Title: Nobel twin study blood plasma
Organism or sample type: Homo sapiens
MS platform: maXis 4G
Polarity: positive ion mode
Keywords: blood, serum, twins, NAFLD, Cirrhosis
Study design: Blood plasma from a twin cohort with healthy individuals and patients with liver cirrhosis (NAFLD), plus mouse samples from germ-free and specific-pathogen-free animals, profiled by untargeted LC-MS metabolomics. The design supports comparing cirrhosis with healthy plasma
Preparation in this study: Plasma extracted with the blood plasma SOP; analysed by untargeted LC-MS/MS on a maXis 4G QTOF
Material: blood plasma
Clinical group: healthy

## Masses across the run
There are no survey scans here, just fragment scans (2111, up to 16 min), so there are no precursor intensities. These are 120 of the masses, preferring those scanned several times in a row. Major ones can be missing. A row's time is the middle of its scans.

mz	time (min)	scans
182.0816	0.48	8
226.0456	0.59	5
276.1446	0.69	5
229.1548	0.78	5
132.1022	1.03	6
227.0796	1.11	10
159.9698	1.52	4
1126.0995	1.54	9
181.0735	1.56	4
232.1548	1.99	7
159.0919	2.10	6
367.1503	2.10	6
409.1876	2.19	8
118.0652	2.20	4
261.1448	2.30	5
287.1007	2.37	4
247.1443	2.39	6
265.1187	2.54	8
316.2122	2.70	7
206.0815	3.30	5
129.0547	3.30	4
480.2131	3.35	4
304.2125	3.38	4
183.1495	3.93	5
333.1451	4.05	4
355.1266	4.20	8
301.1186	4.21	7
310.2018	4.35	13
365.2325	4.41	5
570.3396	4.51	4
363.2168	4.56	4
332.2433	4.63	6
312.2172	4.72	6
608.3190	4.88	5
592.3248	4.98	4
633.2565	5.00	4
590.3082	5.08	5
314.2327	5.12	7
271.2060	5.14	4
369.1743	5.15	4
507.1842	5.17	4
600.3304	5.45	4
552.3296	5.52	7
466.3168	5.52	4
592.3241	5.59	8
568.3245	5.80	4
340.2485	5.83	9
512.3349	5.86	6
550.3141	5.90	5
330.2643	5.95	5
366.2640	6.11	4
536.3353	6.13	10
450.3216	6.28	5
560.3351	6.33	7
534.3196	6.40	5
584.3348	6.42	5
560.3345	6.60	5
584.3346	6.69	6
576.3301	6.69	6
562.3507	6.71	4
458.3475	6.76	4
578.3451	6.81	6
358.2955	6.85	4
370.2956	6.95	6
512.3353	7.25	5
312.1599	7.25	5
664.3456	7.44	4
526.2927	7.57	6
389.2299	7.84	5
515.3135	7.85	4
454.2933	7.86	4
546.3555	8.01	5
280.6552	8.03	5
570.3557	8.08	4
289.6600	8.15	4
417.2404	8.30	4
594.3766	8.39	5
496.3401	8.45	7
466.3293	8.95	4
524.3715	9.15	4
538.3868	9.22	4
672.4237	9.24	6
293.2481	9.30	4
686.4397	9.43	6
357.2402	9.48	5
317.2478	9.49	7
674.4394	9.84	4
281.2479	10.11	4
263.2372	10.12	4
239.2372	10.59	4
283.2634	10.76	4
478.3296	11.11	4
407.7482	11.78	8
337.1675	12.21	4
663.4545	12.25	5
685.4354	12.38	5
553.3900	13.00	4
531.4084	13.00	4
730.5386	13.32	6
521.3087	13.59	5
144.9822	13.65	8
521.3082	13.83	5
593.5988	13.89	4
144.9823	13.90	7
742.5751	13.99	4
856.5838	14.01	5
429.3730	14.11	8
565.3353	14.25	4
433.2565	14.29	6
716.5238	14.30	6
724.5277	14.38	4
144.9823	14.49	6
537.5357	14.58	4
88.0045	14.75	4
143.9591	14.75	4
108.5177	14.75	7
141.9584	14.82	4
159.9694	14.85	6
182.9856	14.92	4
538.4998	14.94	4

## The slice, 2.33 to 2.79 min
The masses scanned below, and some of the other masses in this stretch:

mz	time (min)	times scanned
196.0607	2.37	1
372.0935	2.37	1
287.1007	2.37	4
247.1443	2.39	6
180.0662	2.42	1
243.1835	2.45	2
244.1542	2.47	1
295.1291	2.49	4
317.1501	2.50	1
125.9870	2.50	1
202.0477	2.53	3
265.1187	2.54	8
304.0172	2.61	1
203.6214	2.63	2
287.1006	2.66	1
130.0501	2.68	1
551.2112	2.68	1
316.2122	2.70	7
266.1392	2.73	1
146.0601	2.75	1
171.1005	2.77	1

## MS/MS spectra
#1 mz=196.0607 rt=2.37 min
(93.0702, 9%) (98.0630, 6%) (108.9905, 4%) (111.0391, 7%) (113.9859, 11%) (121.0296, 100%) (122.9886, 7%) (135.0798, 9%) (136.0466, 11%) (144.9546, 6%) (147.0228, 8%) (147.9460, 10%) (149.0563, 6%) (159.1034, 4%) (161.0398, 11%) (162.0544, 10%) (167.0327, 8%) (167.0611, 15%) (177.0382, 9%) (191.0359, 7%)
Losses from the precursor: C2H5NO2 to 121.0296. Ion formula probably C9H10NO4+.

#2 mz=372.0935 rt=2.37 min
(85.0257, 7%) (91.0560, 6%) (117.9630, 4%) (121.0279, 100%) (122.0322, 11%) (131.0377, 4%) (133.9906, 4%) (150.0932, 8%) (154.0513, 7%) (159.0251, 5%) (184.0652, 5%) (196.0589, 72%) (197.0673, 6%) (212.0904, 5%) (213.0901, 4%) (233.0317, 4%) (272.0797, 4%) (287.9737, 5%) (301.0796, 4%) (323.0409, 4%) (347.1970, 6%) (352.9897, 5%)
Ion formula probably C15H18NO10+. A better scan would help confirm this. Confidence 0.67.

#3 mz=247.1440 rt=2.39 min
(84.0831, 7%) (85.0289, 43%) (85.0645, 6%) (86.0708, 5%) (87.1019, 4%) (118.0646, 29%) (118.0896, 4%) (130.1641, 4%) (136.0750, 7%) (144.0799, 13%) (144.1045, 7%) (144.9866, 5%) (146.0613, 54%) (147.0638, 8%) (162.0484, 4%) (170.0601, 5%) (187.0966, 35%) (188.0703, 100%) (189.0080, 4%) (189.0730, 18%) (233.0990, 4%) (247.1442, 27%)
Losses from the precursor: C3H9N to 188.0703. Ion formula C14H19N2O2+; adduct and structure open. A better scan would help confirm this. Confidence 0.96.

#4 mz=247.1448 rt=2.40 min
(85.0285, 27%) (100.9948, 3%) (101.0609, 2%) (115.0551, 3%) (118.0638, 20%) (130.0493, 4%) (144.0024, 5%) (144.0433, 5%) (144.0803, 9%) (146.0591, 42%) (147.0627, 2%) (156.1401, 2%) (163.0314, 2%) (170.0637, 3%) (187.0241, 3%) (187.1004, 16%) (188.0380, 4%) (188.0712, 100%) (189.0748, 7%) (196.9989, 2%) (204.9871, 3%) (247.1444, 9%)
Losses from the precursor: C3H9N to 188.0712. Ion formula C14H19N2O2+; adduct and structure open. A better scan would help confirm this. Confidence 0.94.

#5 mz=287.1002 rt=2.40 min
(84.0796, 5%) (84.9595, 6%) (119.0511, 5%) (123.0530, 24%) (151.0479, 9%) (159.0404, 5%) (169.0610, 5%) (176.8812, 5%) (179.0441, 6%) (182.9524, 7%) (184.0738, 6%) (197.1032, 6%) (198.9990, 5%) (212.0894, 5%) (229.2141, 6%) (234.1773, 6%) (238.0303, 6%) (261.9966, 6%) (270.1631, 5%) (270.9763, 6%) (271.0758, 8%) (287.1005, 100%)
Fragment formulas: 179.0441 C8H7N2O3+, 151.0479 C5H8N2NaO2+, 123.0530 C4H8N2NaO+. Ion formula probably C13H16N2NaO4+.

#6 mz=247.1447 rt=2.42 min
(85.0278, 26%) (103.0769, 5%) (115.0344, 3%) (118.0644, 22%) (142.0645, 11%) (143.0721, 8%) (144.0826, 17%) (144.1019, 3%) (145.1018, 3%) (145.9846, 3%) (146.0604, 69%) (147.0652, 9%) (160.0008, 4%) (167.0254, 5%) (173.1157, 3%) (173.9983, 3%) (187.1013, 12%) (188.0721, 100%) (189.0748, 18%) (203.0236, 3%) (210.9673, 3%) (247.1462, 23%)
Losses from the precursor: C3H9N to 188.0721. Assigned ions: 146.0604 C9H8NO+, 118.0644 C8H8N+, 85.0278 C4H5O2+. Ion formula C14H19N2O2+; adduct and structure open.

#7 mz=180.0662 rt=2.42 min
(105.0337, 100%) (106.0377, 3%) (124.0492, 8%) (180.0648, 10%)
Losses from the precursor: C2H5NO2 to 105.0337. Ion formula C9H10NO3+; adduct and structure open. A better scan would help confirm this. Confidence 0.97.

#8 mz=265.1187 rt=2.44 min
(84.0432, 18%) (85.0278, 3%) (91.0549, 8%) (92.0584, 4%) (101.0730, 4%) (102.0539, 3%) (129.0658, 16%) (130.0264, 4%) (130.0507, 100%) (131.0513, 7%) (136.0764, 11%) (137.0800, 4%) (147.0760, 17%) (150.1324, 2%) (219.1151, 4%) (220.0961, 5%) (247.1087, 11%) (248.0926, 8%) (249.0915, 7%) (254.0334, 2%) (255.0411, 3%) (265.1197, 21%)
Losses from the precursor: H2O to 247.1087, C5H7NO3 to 136.0764. [M+H]+ of C13H16N2O4; best candidate, uncertain: Phenylacetylglutamine, NC(=O)CCC(NC(=O)Cc1ccccc1)C(=O)O. Confidence 0.52. Likely class: Carboxylic acids and derivatives. A better scan would help confirm this.
Chance of each structure for C13H16N2O4 [M+H]+: Phenylacetylglutamine, NC(=O)CCC(NC(=O)Cc1ccccc1)C(=O)O, p=52%; 2-[3-[(2-phenylacetyl)amino]propanoylamino]acetic acid, O=C(O)CNC(=O)CCNC(=O)Cc1ccccc1 (in silico), p=4%; something else, p=44%

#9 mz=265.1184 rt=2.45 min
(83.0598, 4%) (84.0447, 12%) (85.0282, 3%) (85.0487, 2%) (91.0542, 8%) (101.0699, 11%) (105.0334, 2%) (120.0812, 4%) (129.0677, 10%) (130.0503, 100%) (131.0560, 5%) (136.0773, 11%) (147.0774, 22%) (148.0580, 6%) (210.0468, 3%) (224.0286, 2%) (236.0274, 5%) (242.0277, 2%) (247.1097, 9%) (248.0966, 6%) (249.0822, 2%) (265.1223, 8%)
[M+H]+ of C13H16N2O4; best candidate, uncertain: Phenylacetylglutamine, NC(=O)CCC(NC(=O)Cc1ccccc1)C(=O)O. Confidence 0.52. Likely class: Carboxylic acids and derivatives. A better scan would help confirm this.
Chance of each structure for C13H16N2O4 [M+H]+: Phenylacetylglutamine, NC(=O)CCC(NC(=O)Cc1ccccc1)C(=O)O, p=52%; something else, p=48%

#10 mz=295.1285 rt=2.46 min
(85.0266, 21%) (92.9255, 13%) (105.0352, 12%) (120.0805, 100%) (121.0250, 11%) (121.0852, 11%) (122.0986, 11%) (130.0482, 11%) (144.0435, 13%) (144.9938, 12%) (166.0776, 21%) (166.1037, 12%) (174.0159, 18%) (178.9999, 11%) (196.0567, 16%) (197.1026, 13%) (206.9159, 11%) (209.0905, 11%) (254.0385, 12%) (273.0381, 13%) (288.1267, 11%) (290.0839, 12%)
Ion formula probably C14H19N2O5+. A better scan would help confirm this. Some main peaks are unassigned, so the spectrum may be mixed.

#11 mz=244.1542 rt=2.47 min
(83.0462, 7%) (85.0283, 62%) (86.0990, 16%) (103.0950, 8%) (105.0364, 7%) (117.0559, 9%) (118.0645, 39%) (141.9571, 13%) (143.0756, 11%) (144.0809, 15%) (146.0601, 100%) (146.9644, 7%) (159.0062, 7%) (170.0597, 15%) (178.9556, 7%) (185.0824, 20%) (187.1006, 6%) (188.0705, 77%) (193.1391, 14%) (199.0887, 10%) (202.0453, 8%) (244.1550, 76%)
Ion formula C12H22NO4+; adduct and structure open. Confidence 0.96. Likely class: Fatty Acyls. A better scan would help confirm this.

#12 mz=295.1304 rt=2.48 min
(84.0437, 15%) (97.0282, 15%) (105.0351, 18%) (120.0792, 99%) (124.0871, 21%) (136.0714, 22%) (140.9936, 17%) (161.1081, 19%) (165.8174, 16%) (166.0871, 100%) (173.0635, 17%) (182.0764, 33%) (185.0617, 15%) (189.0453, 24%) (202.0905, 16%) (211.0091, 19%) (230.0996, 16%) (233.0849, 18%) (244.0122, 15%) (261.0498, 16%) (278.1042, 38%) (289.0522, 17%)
Losses from the precursor: NH3 to 278.1042, C5H7NO3 to 166.0871. By mass alone: 124.0871 C6H10N3+, 97.0282 C5H5O2+, 84.0437 C4H6NO+.

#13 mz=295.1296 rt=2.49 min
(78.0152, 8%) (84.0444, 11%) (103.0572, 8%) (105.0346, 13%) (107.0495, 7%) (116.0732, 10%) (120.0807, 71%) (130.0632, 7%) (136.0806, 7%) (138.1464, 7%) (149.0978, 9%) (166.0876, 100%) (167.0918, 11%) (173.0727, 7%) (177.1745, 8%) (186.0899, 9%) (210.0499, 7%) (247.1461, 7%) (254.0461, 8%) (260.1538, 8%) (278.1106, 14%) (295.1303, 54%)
Losses from the precursor: C5H7NO3 to 166.0876. Fragment formulas: 120.0807 C8H10N+, 107.0495 C7H7O+, 84.0444 C4H6NO+. Ion formula C14H19N2O5+; adduct and structure open.

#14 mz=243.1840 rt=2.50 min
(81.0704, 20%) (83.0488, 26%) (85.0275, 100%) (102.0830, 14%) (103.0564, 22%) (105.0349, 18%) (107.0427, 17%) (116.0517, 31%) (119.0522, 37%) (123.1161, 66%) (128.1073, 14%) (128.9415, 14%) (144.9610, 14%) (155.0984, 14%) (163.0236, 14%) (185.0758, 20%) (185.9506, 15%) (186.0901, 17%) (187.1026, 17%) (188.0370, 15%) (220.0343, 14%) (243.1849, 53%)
By mass alone: 123.1161 C9H15+, 81.0704 C6H9+.

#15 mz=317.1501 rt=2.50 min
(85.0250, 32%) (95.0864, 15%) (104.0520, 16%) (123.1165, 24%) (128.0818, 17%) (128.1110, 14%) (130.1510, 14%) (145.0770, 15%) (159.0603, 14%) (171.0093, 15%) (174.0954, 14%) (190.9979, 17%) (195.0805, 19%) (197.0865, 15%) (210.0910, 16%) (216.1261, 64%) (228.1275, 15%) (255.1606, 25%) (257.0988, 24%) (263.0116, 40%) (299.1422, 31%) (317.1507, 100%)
Peaks explained: 210.0910 C14H12NO+, 195.0805 C14H11O+, 123.1165 C9H15+, 95.0864 C7H11+. Ion formula probably C17H21N2O4+.

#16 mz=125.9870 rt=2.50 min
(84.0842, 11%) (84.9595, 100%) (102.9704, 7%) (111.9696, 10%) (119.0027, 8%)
Likely inorganic or metal-containing ion. Confidence 0.65.

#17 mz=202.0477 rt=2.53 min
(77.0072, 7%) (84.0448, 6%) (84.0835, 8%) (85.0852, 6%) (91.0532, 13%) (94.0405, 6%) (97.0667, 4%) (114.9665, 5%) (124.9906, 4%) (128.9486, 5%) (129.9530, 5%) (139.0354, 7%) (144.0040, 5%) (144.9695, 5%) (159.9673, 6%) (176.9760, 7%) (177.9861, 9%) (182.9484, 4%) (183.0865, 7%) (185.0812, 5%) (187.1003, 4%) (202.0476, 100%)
Ion formula C9H9NNaO3+; adduct and structure open. This ion alone may not settle the call.

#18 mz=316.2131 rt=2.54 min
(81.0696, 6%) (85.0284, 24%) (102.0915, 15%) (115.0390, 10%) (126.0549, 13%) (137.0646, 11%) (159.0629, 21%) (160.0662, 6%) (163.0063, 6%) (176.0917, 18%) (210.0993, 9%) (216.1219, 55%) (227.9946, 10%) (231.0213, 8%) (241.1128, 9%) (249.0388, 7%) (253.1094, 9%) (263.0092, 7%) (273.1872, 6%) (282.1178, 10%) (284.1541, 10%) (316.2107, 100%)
Ion formula probably C16H30NO5+. A better scan would help confirm this.

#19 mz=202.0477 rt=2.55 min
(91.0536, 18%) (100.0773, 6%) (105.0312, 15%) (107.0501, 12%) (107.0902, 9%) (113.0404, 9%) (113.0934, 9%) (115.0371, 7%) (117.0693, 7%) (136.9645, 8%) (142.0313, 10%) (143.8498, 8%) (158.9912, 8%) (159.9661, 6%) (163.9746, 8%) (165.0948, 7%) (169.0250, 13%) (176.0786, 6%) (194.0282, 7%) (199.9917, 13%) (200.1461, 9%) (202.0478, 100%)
Ion formula C9H9NNaO3+; adduct and structure open. This ion alone may not settle the call.

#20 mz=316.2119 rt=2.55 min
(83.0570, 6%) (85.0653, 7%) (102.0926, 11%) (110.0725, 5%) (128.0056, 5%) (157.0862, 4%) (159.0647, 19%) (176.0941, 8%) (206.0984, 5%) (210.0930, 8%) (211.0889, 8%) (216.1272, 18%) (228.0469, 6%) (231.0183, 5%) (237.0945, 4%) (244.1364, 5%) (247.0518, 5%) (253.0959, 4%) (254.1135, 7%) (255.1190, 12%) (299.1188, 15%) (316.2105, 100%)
Fragment formulas: 159.0647 C7H11O4+, 157.0862 C8H13O3+, 85.0653 C5H9O+. Ion formula probably C16H30NO5+.

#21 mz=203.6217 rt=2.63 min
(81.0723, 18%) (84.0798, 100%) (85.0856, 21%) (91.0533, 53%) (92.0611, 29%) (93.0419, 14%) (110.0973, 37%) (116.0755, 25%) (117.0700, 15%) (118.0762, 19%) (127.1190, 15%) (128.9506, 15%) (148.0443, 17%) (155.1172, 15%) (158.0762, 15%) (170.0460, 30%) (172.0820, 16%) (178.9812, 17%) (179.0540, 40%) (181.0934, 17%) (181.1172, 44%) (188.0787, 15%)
No annotation.

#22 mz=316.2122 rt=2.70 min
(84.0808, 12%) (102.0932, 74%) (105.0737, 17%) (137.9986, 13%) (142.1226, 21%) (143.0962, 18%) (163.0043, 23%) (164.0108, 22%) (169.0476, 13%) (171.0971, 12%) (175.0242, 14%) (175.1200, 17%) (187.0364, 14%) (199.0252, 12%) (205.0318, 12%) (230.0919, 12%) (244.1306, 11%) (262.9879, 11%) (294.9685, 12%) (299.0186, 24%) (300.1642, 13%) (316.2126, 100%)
Ion formula probably C16H30NO5+. A better scan would help confirm this. Some main peaks are unassigned, so the spectrum may be mixed.

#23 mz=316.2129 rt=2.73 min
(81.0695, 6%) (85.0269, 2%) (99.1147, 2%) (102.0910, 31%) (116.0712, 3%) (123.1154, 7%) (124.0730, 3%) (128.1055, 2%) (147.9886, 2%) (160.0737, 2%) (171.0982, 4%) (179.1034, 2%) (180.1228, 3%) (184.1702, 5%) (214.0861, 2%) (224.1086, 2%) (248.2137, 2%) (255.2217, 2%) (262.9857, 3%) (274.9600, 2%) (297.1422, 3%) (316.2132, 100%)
Losses from the precursor: C5H8O4 to 184.1702. Ion formula probably C16H30NO5+. A better scan would help confirm this. Confidence 0.76.
Chance of each structure for C16H29NO5 [M+H]+: COC(=O)CCC(=O)OCCN1C(C)(C)CC(O)CC1(C)C, p=28%; COC(=O)CCC(=O)OCCN1C(C)(C)CCC(O)C1(C)C, p=4%; something else, p=68%

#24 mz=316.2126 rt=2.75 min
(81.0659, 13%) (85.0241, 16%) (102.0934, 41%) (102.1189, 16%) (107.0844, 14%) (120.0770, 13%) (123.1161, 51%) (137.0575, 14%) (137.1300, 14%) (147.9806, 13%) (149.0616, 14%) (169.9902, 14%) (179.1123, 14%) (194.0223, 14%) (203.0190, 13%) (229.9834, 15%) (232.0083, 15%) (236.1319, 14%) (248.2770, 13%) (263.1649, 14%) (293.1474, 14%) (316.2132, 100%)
Ion formula probably C16H30NO5+. A better scan would help confirm this. Some main peaks are unassigned, so the spectrum may be mixed.

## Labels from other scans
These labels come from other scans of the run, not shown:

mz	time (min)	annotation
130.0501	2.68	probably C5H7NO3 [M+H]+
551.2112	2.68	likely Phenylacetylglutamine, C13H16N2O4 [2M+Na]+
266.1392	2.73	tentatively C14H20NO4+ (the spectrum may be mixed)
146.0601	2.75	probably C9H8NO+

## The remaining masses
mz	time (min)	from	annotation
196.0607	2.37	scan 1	tentatively C9H10NO4+
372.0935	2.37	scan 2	tentatively C15H18NO10+
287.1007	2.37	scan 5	tentatively C13H16N2NaO4+
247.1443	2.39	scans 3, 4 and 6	probably C14H19N2O2+
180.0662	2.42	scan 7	probably C9H10NO3+
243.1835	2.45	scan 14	unlabelled
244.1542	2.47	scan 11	probably C12H22NO4+
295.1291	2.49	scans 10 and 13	tentatively C14H19N2O5+ (the spectrum may be mixed)
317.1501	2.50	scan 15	tentatively C17H21N2O4+
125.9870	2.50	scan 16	probably an inorganic or metal-containing ion
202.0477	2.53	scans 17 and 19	probably C9H9NNaO3+
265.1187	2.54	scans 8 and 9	tentatively Phenylacetylglutamine, C13H16N2O4 [M+H]+
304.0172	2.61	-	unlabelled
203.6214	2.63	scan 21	unlabelled
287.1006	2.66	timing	probably [M+Na]+ of the molecule that gives 551.2112 (likely Phenylacetylglutamine)
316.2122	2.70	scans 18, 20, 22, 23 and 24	tentatively C16H30NO5+
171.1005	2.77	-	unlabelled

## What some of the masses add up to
- At 2.68 min, 2 masses probably come from one molecule, likely Phenylacetylglutamine (C13H16N2O4): 551.2112 [2M+Na]+ and 287.1006 [M+Na]+.